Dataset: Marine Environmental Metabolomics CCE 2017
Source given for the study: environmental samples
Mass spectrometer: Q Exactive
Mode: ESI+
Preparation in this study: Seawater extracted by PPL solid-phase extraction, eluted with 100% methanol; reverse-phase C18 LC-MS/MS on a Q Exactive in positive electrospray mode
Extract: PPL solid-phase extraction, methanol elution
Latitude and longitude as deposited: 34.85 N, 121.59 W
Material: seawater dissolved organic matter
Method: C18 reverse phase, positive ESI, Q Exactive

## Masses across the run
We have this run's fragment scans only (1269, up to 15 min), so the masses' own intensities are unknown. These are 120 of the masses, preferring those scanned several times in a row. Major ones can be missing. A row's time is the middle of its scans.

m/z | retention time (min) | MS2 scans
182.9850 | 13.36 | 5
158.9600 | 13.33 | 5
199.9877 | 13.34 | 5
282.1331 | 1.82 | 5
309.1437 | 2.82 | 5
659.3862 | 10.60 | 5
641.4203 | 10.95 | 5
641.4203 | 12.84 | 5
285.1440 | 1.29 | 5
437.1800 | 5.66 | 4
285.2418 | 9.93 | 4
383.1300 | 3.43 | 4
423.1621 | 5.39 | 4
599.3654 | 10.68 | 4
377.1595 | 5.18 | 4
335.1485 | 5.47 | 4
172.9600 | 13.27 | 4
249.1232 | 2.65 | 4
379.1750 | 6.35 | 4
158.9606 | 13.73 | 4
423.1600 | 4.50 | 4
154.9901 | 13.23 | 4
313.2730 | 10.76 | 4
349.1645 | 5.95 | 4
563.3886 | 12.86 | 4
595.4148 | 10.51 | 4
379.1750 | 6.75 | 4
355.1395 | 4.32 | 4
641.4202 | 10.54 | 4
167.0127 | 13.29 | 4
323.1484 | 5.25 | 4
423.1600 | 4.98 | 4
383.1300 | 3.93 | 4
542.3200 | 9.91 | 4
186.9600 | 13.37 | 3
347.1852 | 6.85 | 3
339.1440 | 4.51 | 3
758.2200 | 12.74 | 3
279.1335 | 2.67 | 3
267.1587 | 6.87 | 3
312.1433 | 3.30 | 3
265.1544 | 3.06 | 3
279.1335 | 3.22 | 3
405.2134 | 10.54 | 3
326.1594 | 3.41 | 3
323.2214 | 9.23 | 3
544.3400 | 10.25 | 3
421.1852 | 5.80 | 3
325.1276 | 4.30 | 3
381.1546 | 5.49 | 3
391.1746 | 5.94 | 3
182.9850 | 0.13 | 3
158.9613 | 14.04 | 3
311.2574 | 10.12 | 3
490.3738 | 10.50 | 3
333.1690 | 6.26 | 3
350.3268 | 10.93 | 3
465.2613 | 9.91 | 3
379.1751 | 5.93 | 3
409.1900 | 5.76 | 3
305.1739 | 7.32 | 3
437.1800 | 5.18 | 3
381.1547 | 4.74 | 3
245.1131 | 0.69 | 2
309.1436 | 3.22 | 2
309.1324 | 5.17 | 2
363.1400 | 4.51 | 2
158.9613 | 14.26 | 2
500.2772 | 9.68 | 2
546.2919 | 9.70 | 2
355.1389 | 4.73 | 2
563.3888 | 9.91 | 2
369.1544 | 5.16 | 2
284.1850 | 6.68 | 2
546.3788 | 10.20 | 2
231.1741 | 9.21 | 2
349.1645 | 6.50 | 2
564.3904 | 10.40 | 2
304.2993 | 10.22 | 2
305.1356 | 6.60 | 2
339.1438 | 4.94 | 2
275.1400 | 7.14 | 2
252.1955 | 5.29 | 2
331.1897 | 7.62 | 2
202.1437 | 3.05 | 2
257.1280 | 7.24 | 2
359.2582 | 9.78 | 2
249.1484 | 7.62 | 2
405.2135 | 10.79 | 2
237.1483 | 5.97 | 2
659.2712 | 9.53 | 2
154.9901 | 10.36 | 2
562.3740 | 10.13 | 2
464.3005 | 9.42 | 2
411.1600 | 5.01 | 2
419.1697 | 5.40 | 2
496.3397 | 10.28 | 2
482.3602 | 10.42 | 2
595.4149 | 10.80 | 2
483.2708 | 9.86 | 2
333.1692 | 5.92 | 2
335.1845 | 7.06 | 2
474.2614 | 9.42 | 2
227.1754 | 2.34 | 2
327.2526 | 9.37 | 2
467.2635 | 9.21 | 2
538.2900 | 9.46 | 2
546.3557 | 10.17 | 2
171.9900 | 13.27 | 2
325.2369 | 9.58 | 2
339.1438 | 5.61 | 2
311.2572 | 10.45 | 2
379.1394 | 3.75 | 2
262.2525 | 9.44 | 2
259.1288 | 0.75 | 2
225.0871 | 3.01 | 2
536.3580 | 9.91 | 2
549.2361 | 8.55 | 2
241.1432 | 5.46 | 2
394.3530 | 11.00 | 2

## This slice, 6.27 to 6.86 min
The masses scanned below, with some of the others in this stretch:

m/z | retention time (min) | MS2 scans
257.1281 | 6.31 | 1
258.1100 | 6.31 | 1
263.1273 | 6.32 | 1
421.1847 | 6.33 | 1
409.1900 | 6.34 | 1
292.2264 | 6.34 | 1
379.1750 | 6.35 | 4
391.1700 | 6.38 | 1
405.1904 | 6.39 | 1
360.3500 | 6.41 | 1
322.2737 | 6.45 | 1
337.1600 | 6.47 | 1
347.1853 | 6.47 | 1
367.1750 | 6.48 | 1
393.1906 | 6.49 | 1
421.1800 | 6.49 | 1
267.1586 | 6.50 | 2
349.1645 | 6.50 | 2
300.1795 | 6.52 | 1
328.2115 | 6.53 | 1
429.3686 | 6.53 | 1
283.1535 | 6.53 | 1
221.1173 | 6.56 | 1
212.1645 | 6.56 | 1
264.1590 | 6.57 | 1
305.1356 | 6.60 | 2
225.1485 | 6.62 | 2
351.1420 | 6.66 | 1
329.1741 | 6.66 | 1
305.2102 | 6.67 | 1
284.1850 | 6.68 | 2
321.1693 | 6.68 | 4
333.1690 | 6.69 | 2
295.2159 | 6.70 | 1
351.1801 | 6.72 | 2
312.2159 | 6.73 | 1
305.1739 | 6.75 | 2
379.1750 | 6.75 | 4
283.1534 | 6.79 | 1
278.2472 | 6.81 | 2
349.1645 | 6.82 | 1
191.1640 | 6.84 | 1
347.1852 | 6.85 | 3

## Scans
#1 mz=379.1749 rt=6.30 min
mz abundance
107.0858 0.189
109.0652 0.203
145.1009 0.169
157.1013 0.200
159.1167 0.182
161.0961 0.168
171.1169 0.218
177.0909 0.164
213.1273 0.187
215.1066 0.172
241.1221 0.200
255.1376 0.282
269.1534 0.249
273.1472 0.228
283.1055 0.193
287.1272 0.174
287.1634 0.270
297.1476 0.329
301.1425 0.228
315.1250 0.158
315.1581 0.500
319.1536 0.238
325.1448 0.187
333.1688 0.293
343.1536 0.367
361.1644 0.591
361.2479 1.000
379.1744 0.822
Likely formula C20H26O7 ([M+H]+, ion C20H27O7+).
Fragment ions:
- m/z 379.1744 C20H27O7+ (precursor)
- m/z 361.1644 C20H25O6+ (loss of H2O)
- m/z 343.1536 C20H23O5+ (loss of 2 H2O)
- m/z 333.1688 C19H25O5+ (loss of CH2O2)
- m/z 325.1448 C20H21O4+ (loss of 3 H2O)
- m/z 319.1536 C18H23O5+ (loss of C2H4O2)
- m/z 315.1581 C19H23O4+ (loss of CH2O2 + H2O)
- m/z 301.1425 C18H21O4+ (loss of C2H6O3)
- m/z 287.1634 C18H23O3+ (loss of C2H4O4)
- m/z 287.1272 C17H19O4+ (loss of C3H8O3)
- m/z 269.1534 C18H21O2+ (loss of C2H6O5)
- m/z 255.1376 C17H19O2+ (loss of C3H8O5)
- m/z 241.1221 C16H17O2+ (loss of C4H10O5)
- m/z 215.1066 C14H15O2+ (loss of C6H12O5)
- m/z 213.1273 C15H17O+ (loss of C5H10O6)
- m/z 177.0909 C11H13O2+
- m/z 171.1169 C13H15+
- m/z 161.0961 C11H13O+
- m/z 159.1167 C12H15+
- m/z 157.1013 C12H13+
- m/z 109.0652 C7H9O+
- m/z 107.0858 C8H11+

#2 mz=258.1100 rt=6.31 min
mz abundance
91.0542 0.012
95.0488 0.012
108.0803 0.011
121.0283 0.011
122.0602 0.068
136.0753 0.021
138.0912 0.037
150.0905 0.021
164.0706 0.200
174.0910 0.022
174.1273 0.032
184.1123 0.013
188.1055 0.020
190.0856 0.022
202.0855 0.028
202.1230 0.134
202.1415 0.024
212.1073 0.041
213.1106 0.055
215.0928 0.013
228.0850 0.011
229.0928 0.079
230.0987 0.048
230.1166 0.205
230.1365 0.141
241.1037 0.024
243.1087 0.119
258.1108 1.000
By mass alone: 174.1273 C12H16N+, 138.0912 C8H12NO+, 122.0602 C7H8NO+, 108.0803 C7H10N+, 95.0488 C6H7O+, 91.0542 C7H7+. No confident formula. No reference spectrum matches.

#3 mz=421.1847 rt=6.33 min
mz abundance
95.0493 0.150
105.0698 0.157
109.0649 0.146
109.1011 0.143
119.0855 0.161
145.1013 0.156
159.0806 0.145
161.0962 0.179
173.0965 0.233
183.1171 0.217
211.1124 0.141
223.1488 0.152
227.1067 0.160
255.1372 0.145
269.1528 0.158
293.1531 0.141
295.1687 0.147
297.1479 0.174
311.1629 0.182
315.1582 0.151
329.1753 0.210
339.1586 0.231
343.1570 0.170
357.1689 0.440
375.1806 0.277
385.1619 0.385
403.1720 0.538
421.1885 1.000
Losses from the precursor: CH2O2 to 375.1806, CH2O2 + H2O to 357.1689. By mass alone: 119.0855 C9H11+, 109.1011 C8H13+, 109.0649 C7H9O+, 105.0698 C8H9+, 95.0493 C6H7O+. No confident formula. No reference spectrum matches.

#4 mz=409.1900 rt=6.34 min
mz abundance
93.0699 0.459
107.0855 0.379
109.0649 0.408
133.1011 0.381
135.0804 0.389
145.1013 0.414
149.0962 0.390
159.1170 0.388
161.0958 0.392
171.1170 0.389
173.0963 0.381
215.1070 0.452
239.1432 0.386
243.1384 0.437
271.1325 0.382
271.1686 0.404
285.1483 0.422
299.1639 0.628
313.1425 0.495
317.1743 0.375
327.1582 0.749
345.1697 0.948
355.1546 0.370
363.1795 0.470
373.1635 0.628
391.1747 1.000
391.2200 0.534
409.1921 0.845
Reads as metal adduct ion.

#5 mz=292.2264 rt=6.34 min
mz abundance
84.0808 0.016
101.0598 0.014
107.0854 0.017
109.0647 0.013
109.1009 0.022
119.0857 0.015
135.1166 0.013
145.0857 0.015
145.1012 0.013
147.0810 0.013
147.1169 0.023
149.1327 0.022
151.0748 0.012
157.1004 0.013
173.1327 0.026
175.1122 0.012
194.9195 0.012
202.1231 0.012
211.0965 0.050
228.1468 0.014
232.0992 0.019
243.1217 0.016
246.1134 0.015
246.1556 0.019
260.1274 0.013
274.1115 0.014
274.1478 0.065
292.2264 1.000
Ion formula probably C18H30NO2+. This scan alone may not settle the call.

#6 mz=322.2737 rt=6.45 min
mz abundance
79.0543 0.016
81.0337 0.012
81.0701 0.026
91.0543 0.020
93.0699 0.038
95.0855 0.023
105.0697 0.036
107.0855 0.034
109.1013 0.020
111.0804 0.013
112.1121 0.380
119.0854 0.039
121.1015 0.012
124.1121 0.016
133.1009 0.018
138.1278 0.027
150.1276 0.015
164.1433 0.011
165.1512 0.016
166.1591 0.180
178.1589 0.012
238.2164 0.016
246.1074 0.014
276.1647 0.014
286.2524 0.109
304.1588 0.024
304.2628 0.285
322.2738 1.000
The ion is C20H36NO2+.
Chance of each structure for C20H35NO2 [M+H]+:
- CCC(O)C(C)=CCC(C)C=C1CN2CCCCC2C(C)(O)C1 18%
- not listed 82%
Fragment ions:
- m/z 322.2738 C20H36NO2+ (precursor)
- m/z 304.2628 C20H34NO+ (loss of H2O)
- m/z 286.2524 C20H32N+ (loss of 2 H2O)
- m/z 238.2164 C15H28NO+ (loss of C5H8O)
- m/z 166.1591 C11H20N+ (loss of C9H16O2)
- m/z 138.1278 C9H16N+ (loss of C11H20O2)
- m/z 124.1121 C8H14N+ (loss of C12H22O2)
- m/z 119.0854 C9H11+
- m/z 112.1121 C7H14N+
- m/z 109.1013 C8H13+
- m/z 107.0855 C8H11+
- m/z 105.0697 C8H9+
- m/z 95.0855 C7H11+
- m/z 93.0699 C7H9+
- m/z 91.0543 C7H7+
- m/z 81.0701 C6H9+
- m/z 79.0543 C6H7+

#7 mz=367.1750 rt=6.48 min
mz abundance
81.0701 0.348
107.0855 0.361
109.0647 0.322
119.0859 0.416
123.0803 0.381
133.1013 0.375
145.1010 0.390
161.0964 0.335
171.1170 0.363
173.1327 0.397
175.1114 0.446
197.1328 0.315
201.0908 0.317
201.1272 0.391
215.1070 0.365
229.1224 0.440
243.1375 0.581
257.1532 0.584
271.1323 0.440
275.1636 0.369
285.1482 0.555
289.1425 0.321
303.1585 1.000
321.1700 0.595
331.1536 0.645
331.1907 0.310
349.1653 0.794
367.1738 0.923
Likely formula C19H26O7 ([M+H]+, ion C19H27O7+).
Fragment ions:
- m/z 367.1738 C19H27O7+ (precursor)
- m/z 349.1653 C19H25O6+ (loss of H2O)
- m/z 331.1536 C19H23O5+ (loss of 2 H2O)
- m/z 321.1700 C18H25O5+ (loss of CH2O2)
- m/z 303.1585 C18H23O4+ (loss of CH2O2 + H2O)
- m/z 289.1425 C17H21O4+ (loss of C2H6O3)
- m/z 285.1482 C18H21O3+
- m/z 275.1636 C17H23O3+ (loss of C2H4O4)
- m/z 271.1323 C17H19O3+
- m/z 257.1532 C17H21O2+ (loss of C2H6O5)
- m/z 243.1375 C16H19O2+ (loss of C3H8O5)
- m/z 229.1224 C15H17O2+ (loss of C4H10O5)
- m/z 215.1070 C14H15O2+ (loss of C5H12O5)
- m/z 201.1272 C14H17O+ (loss of C5H10O6)
- m/z 201.0908 C13H13O2+ (loss of C6H14O5)
- m/z 197.1328 C15H17+ (loss of C4H10O7)
- m/z 175.1114 C12H15O+ (loss of C7H12O6)
- m/z 173.1327 C13H17+ (loss of C6H10O7)
- m/z 171.1170 C13H15+ (loss of C6H12O7)
- m/z 161.0964 C11H13O+
- m/z 123.0803 C8H11O+
- m/z 119.0859 C9H11+
- m/z 109.0647 C7H9O+
- m/z 107.0855 C8H11+
- m/z 81.0701 C6H9+

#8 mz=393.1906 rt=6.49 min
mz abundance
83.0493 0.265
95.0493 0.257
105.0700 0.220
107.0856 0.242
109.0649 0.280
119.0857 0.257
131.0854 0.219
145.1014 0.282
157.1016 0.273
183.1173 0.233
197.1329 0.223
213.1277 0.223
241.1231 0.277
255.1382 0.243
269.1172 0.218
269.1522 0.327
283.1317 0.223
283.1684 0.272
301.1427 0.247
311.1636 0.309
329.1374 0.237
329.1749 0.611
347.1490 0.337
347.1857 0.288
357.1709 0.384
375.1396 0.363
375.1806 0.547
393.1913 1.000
Likely formula C21H28O7 ([M+H]+, ion C21H29O7+). Likely class: Prenol lipids.
Fragment ions:
- m/z 393.1913 C21H29O7+ (precursor)
- m/z 375.1806 C21H27O6+ (loss of H2O)
- m/z 357.1709 C21H25O5+ (loss of 2 H2O)
- m/z 347.1857 C20H27O5+ (loss of CH2O2)
- m/z 347.1490 C19H23O6+ (loss of C2H6O)
- m/z 329.1749 C20H25O4+ (loss of CH2O2 + H2O)
- m/z 329.1374 C19H21O5+
- m/z 311.1636 C20H23O3+
- m/z 301.1427 C18H21O4+ (loss of C3H8O3)
- m/z 283.1684 C19H23O2+ (loss of C2H6O5)
- m/z 255.1382 C17H19O2+ (loss of C4H10O5)
- m/z 241.1231 C16H17O2+ (loss of C5H12O5)
- m/z 213.1277 C15H17O+ (loss of C6H12O6)
- m/z 197.1329 C15H17+ (loss of C6H12O7)
- m/z 183.1173 C14H15+
- m/z 157.1016 C12H13+
- m/z 131.0854 C10H11+
- m/z 119.0857 C9H11+
- m/z 109.0649 C7H9O+
- m/z 107.0856 C8H11+
- m/z 105.0700 C8H9+
- m/z 95.0493 C6H7O+
- m/z 83.0493 C5H7O+

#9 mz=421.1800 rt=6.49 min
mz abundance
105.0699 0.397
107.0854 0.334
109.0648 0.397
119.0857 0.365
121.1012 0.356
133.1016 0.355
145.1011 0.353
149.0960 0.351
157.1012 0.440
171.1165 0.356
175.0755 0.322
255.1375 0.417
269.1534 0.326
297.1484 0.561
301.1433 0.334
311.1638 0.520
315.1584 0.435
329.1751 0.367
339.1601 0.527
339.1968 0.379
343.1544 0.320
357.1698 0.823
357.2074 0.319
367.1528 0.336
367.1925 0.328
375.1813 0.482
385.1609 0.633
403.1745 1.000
By mass alone: 171.1165 C13H15+, 157.1012 C12H13+, 149.0960 C10H13O+, 121.1012 C9H13+, 119.0857 C9H11+, 109.0648 C7H9O+, 107.0854 C8H11+, 105.0699 C8H9+. No confident formula. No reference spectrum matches.

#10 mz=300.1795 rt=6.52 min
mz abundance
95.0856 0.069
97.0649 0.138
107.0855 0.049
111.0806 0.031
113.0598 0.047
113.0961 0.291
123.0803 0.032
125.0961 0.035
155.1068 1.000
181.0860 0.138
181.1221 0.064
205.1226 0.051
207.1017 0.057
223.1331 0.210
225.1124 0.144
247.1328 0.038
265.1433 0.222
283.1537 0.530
Likely formula C15H22O5 ([M+NH4]+, ion C15H26NO5+).
Fragment ions:
- m/z 283.1537 C15H23O5+ (loss of NH3)
- m/z 265.1433 C15H21O4+ (loss of H2O + NH3)
- m/z 225.1124 C12H17O4+ (loss of C3H9NO)
- m/z 223.1331 C13H19O3+ (loss of C2H7NO2)
- m/z 207.1017 C12H15O3+
- m/z 205.1226 C13H17O2+
- m/z 181.1221 C11H17O2+ (loss of C4H9NO3)
- m/z 181.0860 C10H13O3+ (loss of C5H13NO2)
- m/z 155.1068 C9H15O2+ (loss of C6H11NO3)
- m/z 113.0961 C7H13O+ (loss of C8H13NO4)
- m/z 113.0598 C6H9O2+ (loss of C9H17NO3)
- m/z 107.0855 C8H11+ (loss of C7H15NO5)
- m/z 97.0649 C6H9O+
- m/z 95.0856 C7H11+

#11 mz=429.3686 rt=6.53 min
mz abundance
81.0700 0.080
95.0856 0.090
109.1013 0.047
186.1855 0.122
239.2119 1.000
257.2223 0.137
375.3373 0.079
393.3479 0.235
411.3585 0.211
The ion is C24H49N2O4+.
Fragment ions:
- m/z 411.3585 C24H47N2O3+ (loss of H2O)
- m/z 393.3479 C24H45N2O2+ (loss of 2 H2O)
- m/z 375.3373 C24H43N2O+ (loss of 3 H2O)
- m/z 257.2223 C14H29N2O2+ (loss of C10H20O2)
- m/z 239.2119 C14H27N2O+ (loss of C10H22O3)
- m/z 186.1855 C11H24NO+
- m/z 109.1013 C8H13+
- m/z 95.0856 C7H11+
- m/z 81.0700 C6H9+

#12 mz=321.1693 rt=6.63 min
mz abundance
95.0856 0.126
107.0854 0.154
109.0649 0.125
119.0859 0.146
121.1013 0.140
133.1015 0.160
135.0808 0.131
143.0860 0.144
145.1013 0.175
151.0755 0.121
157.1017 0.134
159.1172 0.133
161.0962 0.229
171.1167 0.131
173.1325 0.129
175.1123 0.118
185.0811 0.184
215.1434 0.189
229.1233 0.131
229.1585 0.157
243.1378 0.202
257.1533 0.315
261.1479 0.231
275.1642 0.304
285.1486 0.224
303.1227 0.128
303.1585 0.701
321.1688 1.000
Likely formula C18H24O5 ([M+H]+, ion C18H25O5+).
Fragment ions:
- m/z 321.1688 C18H25O5+ (precursor)
- m/z 303.1585 C18H23O4+ (loss of H2O)
- m/z 285.1486 C18H21O3+ (loss of 2 H2O)
- m/z 275.1642 C17H23O3+ (loss of CH2O2)
- m/z 261.1479 C16H21O3+ (loss of C2H4O2)
- m/z 257.1533 C17H21O2+ (loss of CH2O2 + H2O)
- m/z 243.1378 C16H19O2+ (loss of C2H6O3)
- m/z 229.1585 C16H21O+ (loss of C2H4O4)
- m/z 229.1233 C15H17O2+ (loss of C3H8O3)
- m/z 215.1434 C15H19O+ (loss of C3H6O4)
- m/z 185.0811 C9H13O4+ (loss of C9H12O)
- m/z 175.1123 C12H15O+ (loss of C6H10O4)
- m/z 173.1325 C13H17+ (loss of C5H8O5)
- m/z 171.1167 C13H15+ (loss of C5H10O5)
- m/z 161.0962 C11H13O+ (loss of C7H12O4)
- m/z 159.1172 C12H15+ (loss of C6H10O5)
- m/z 157.1017 C12H13+ (loss of C6H12O5)
- m/z 151.0755 C9H11O2+ (loss of C9H14O3)
- m/z 143.0860 C11H11+ (loss of C7H14O5)
- m/z 135.0808 C9H11O+ (loss of C9H14O4)
- m/z 121.1013 C9H13+
- m/z 119.0859 C9H11+
- m/z 109.0649 C7H9O+
- m/z 107.0854 C8H11+
- m/z 95.0856 C7H11+

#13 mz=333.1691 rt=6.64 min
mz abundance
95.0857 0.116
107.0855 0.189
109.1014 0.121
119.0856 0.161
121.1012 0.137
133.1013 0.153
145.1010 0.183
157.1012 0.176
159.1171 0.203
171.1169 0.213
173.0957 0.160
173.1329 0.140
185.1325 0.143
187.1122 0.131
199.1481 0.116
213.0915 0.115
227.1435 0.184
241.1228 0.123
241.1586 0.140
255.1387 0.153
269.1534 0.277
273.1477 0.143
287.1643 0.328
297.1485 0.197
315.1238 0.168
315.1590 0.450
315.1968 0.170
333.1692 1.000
The ion is C19H25O5+.
Fragment ions:
- m/z 333.1692 C19H25O5+ (precursor)
- m/z 315.1590 C19H23O4+ (loss of H2O)
- m/z 297.1485 C19H21O3+ (loss of 2 H2O)
- m/z 287.1643 C18H23O3+ (loss of CH2O2)
- m/z 273.1477 C17H21O3+ (loss of C2H4O2)
- m/z 269.1534 C18H21O2+ (loss of CH2O2 + H2O)
- m/z 255.1387 C17H19O2+ (loss of C2H6O3)
- m/z 241.1586 C17H21O+ (loss of C2H4O4)
- m/z 241.1228 C16H17O2+ (loss of C3H8O3)
- m/z 227.1435 C16H19O+ (loss of C3H6O4)
- m/z 213.0915 C14H13O2+ (loss of C5H12O3)
- m/z 199.1481 C15H19+ (loss of C4H6O5)
- m/z 187.1122 C13H15O+ (loss of C6H10O4)
- m/z 185.1325 C14H17+ (loss of C5H8O5)
- m/z 173.1329 C13H17+ (loss of C6H8O5)
- m/z 173.0957 C12H13O+ (loss of C7H12O4)
- m/z 171.1169 C13H15+ (loss of C6H10O5)
- m/z 159.1171 C12H15+ (loss of C7H10O5)
- m/z 157.1012 C12H13+ (loss of C7H12O5)
- m/z 121.1012 C9H13+
- m/z 119.0856 C9H11+
- m/z 109.1014 C8H13+
- m/z 107.0855 C8H11+
- m/z 95.0857 C7H11+

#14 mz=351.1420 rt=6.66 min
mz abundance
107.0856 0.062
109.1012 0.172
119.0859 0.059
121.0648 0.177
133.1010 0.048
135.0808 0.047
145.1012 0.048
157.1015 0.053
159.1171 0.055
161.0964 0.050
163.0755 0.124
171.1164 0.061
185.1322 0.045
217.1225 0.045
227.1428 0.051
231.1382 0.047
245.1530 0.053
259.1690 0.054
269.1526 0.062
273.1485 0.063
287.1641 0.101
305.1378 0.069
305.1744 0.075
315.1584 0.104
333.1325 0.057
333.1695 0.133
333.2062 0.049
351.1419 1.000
Losses from the precursor: H2O to 333.1325, CH2O2 to 305.1378. By mass alone: 171.1164 C13H15+, 159.1171 C12H15+, 157.1015 C12H13+, 135.0808 C9H11O+, 121.0648 C8H9O+, 119.0859 C9H11+, 109.1012 C8H13+, 107.0856 C8H11+. No confident formula. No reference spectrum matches.

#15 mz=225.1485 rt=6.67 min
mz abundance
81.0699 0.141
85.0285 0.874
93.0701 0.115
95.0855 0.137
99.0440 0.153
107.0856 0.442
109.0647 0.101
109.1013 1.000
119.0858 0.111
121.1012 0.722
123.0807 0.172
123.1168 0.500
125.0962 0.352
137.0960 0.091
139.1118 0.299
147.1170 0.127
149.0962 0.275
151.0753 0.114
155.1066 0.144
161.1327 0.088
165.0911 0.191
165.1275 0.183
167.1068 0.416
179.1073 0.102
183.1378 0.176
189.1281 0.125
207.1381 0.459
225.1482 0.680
Likely formula C13H20O3 ([M+H]+, ion C13H21O3+).
Fragment ions:
- m/z 225.1482 C13H21O3+ (precursor)
- m/z 207.1381 C13H19O2+ (loss of H2O)
- m/z 189.1281 C13H17O+ (loss of 2 H2O)
- m/z 183.1378 C11H19O2+ (loss of C2H2O)
- m/z 179.1073 C11H15O2+ (loss of C2H6O)
- m/z 167.1068 C10H15O2+ (loss of C3H6O)
- m/z 165.1275 C11H17O+ (loss of C2H4O2)
- m/z 165.0911 C10H13O2+ (loss of C3H8O)
- m/z 161.1327 C12H17+ (loss of CH2O2 + H2O)
- m/z 155.1066 C9H15O2+ (loss of C4H6O)
- m/z 151.0753 C9H11O2+ (loss of C4H10O)
- m/z 149.0962 C10H13O+ (loss of C3H8O2)
- m/z 147.1170 C11H15+ (loss of C2H6O3)
- m/z 139.1118 C9H15O+ (loss of C4H6O2)
- m/z 137.0960 C9H13O+ (loss of C4H8O2)
- m/z 125.0962 C8H13O+ (loss of C5H8O2)
- m/z 123.1168 C9H15+ (loss of C4H6O3)
- m/z 123.0807 C8H11O+ (loss of C5H10O2)
- m/z 121.1012 C9H13+ (loss of C4H8O3)
- m/z 119.0858 C9H11+ (loss of C4H10O3)
- m/z 109.1013 C8H13+ (loss of C5H8O3)
- m/z 109.0647 C7H9O+ (loss of C6H12O2)
- m/z 107.0856 C8H11+ (loss of C5H10O3)
- m/z 99.0440 C5H7O2+ (loss of C8H14O)
- m/z 95.0855 C7H11+ (loss of C6H10O3)
- m/z 93.0701 C7H9+ (loss of C6H12O3)
- m/z 85.0285 C4H5O2+ (loss of C9H16O)
- m/z 81.0699 C6H9+ (loss of C7H12O3)

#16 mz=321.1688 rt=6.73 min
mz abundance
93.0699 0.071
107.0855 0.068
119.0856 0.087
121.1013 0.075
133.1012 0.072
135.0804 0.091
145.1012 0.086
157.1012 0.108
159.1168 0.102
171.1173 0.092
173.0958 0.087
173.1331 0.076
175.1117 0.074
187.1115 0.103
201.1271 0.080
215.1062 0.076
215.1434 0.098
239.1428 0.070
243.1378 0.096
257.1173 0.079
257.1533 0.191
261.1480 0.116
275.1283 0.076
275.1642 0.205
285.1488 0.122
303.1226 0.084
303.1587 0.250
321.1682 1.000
Likely formula C18H24O5 ([M+H]+, ion C18H25O5+).
Fragment ions:
- m/z 321.1682 C18H25O5+ (precursor)
- m/z 303.1587 C18H23O4+ (loss of H2O)
- m/z 285.1488 C18H21O3+ (loss of 2 H2O)
- m/z 275.1642 C17H23O3+ (loss of CH2O2)
- m/z 275.1283 C16H19O4+ (loss of C2H6O)
- m/z 261.1480 C16H21O3+ (loss of C2H4O2)
- m/z 257.1533 C17H21O2+ (loss of CH2O2 + H2O)
- m/z 257.1173 C16H17O3+
- m/z 243.1378 C16H19O2+ (loss of C2H6O3)
- m/z 239.1428 C17H19O+
- m/z 215.1434 C15H19O+ (loss of C3H6O4)
- m/z 215.1062 C14H15O2+ (loss of C4H10O3)
- m/z 201.1271 C14H17O+ (loss of C4H8O4)
- m/z 187.1115 C13H15O+ (loss of C5H10O4)
- m/z 175.1117 C12H15O+ (loss of C6H10O4)
- m/z 173.1331 C13H17+ (loss of C5H8O5)
- m/z 173.0958 C12H13O+ (loss of C6H12O4)
- m/z 171.1173 C13H15+ (loss of C5H10O5)
- m/z 159.1168 C12H15+ (loss of C6H10O5)
- m/z 157.1012 C12H13+ (loss of C6H12O5)
- m/z 135.0804 C9H11O+ (loss of C9H14O4)
- m/z 121.1013 C9H13+
- m/z 119.0856 C9H11+
- m/z 107.0855 C8H11+
- m/z 93.0699 C7H9+

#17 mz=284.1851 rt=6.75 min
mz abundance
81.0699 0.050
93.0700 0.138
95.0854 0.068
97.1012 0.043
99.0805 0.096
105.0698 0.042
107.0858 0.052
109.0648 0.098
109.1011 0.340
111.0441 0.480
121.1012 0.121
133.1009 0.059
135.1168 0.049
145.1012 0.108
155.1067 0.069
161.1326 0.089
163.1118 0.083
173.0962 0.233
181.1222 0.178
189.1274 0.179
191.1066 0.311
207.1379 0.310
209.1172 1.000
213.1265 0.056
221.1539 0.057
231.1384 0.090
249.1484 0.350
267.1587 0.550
Likely formula C15H22O4 ([M+NH4]+, ion C15H26NO4+).
Fragment ions:
- m/z 267.1587 C15H23O4+ (loss of NH3)
- m/z 249.1484 C15H21O3+ (loss of H2O + NH3)
- m/z 231.1384 C15H19O2+ (loss of 2 H2O + NH3)
- m/z 221.1539 C14H21O2+ (loss of CH5NO2)
- m/z 209.1172 C12H17O3+ (loss of C3H9NO)
- m/z 207.1379 C13H19O2+ (loss of C2H7NO2)
- m/z 191.1066 C12H15O2+
- m/z 189.1274 C13H17O+
- m/z 181.1222 C11H17O2+ (loss of C4H9NO2)
- m/z 173.0962 C12H13O+
- m/z 163.1118 C11H15O+ (loss of C4H11NO3)
- m/z 161.1326 C12H17+ (loss of C3H9NO4)
- m/z 155.1067 C9H15O2+ (loss of C6H11NO2)
- m/z 135.1168 C10H15+ (loss of C5H11NO4)
- m/z 121.1012 C9H13+ (loss of C6H13NO4)
- m/z 111.0441 C6H7O2+ (loss of C9H19NO2)
- m/z 109.1011 C8H13+ (loss of C7H13NO4)
- m/z 109.0648 C7H9O+ (loss of C8H17NO3)
- m/z 107.0858 C8H11+ (loss of C7H15NO4)
- m/z 105.0698 C8H9+ (loss of C7H17NO4)
- m/z 99.0805 C6H11O+ (loss of C9H15NO3)
- m/z 97.1012 C7H13+ (loss of C8H13NO4)
- m/z 95.0854 C7H11+ (loss of C8H15NO4)
- m/z 93.0700 C7H9+ (loss of C8H17NO4)
- m/z 81.0699 C6H9+

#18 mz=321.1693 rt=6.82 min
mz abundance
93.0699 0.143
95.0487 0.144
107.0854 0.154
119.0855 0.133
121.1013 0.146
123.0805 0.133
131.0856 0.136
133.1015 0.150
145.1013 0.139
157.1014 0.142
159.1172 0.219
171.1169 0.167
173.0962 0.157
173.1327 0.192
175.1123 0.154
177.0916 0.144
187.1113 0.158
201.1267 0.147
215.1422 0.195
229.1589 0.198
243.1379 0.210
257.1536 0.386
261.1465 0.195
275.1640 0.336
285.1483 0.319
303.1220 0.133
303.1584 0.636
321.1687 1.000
Likely formula C18H24O5 ([M+H]+, ion C18H25O5+).
Fragment ions:
- m/z 321.1687 C18H25O5+ (precursor)
- m/z 303.1584 C18H23O4+ (loss of H2O)
- m/z 285.1483 C18H21O3+ (loss of 2 H2O)
- m/z 275.1640 C17H23O3+ (loss of CH2O2)
- m/z 257.1536 C17H21O2+ (loss of CH2O2 + H2O)
- m/z 243.1379 C16H19O2+ (loss of C2H6O3)
- m/z 229.1589 C16H21O+ (loss of C2H4O4)
- m/z 215.1422 C15H19O+ (loss of C3H6O4)
- m/z 201.1267 C14H17O+ (loss of C4H8O4)
- m/z 187.1113 C13H15O+ (loss of C5H10O4)
- m/z 177.0916 C11H13O2+ (loss of C7H12O3)
- m/z 175.1123 C12H15O+ (loss of C6H10O4)
- m/z 173.1327 C13H17+ (loss of C5H8O5)
- m/z 173.0962 C12H13O+ (loss of C6H12O4)
- m/z 171.1169 C13H15+ (loss of C5H10O5)
- m/z 159.1172 C12H15+ (loss of C6H10O5)
- m/z 157.1014 C12H13+ (loss of C6H12O5)
- m/z 131.0856 C10H11+ (loss of C8H14O5)
- m/z 123.0805 C8H11O+ (loss of C10H14O4)
- m/z 121.1013 C9H13+
- m/z 119.0855 C9H11+
- m/z 107.0854 C8H11+
- m/z 95.0487 C6H7O+
- m/z 93.0699 C7H9+

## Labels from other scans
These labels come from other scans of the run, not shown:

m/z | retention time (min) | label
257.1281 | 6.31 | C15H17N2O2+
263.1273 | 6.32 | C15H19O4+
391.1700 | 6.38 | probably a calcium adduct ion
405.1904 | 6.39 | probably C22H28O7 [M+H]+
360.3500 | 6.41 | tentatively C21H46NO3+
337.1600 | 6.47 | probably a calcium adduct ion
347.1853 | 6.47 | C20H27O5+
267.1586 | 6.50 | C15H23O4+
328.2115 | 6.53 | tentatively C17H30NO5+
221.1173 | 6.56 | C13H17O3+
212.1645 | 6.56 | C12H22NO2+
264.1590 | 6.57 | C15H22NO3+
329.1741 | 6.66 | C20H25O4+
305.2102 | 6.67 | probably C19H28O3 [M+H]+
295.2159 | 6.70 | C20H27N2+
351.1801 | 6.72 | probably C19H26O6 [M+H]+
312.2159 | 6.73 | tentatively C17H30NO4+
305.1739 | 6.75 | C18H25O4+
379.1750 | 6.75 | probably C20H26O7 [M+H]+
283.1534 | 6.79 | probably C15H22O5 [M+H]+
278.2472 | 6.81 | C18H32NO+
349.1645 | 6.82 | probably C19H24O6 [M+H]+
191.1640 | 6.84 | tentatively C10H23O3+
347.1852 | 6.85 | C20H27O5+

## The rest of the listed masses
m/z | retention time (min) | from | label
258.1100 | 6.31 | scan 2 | unassigned
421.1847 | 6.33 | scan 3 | unassigned
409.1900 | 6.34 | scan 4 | probably a metal adduct ion
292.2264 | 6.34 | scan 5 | tentatively C18H30NO2+
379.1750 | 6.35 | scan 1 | probably C20H26O7 [M+H]+
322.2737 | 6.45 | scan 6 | C20H36NO2+
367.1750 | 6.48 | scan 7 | probably C19H26O7 [M+H]+
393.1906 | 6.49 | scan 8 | probably C21H28O7 [M+H]+
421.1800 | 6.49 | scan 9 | unassigned
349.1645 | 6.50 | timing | probably [M+H-H2O]+ of the molecule that gives 367.1750 (C19H26O7)
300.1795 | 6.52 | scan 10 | probably C15H22O5 [M+NH4]+
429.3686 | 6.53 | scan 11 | C24H49N2O4+
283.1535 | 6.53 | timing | probably [M+H]+ of the molecule that gives 300.1795 (C15H22O5)
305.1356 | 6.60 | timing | probably [M+Na]+ of the molecule that gives 300.1795 (C15H22O5)
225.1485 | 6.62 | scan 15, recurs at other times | probably C13H20O3 [M+H]+ (perhaps background, or a peak's tail)
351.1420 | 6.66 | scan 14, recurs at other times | unassigned (perhaps background, or a peak's tail)
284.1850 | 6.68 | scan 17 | probably C15H22O4 [M+NH4]+
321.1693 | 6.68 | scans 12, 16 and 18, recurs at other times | probably C18H24O5 [M+H]+ (perhaps background, or a peak's tail)
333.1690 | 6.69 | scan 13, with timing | probably [M+H-H2O]+ of the molecule that gives 351.1801 (C19H26O6)

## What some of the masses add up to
- At 6.48 min, 2 masses probably come from one molecule, C19H26O7: 367.1750 [M+H]+ and 349.1645 [M+H-H2O]+.
- At 6.52 min, 3 masses probably come from one molecule, C15H22O5: 300.1795 [M+NH4]+, 283.1535 [M+H]+ and 305.1356 [M+Na]+.
- At 6.72 min, 2 masses probably come from one molecule, C19H26O6: 351.1801 [M+H]+ and 333.1690 [M+H-H2O]+.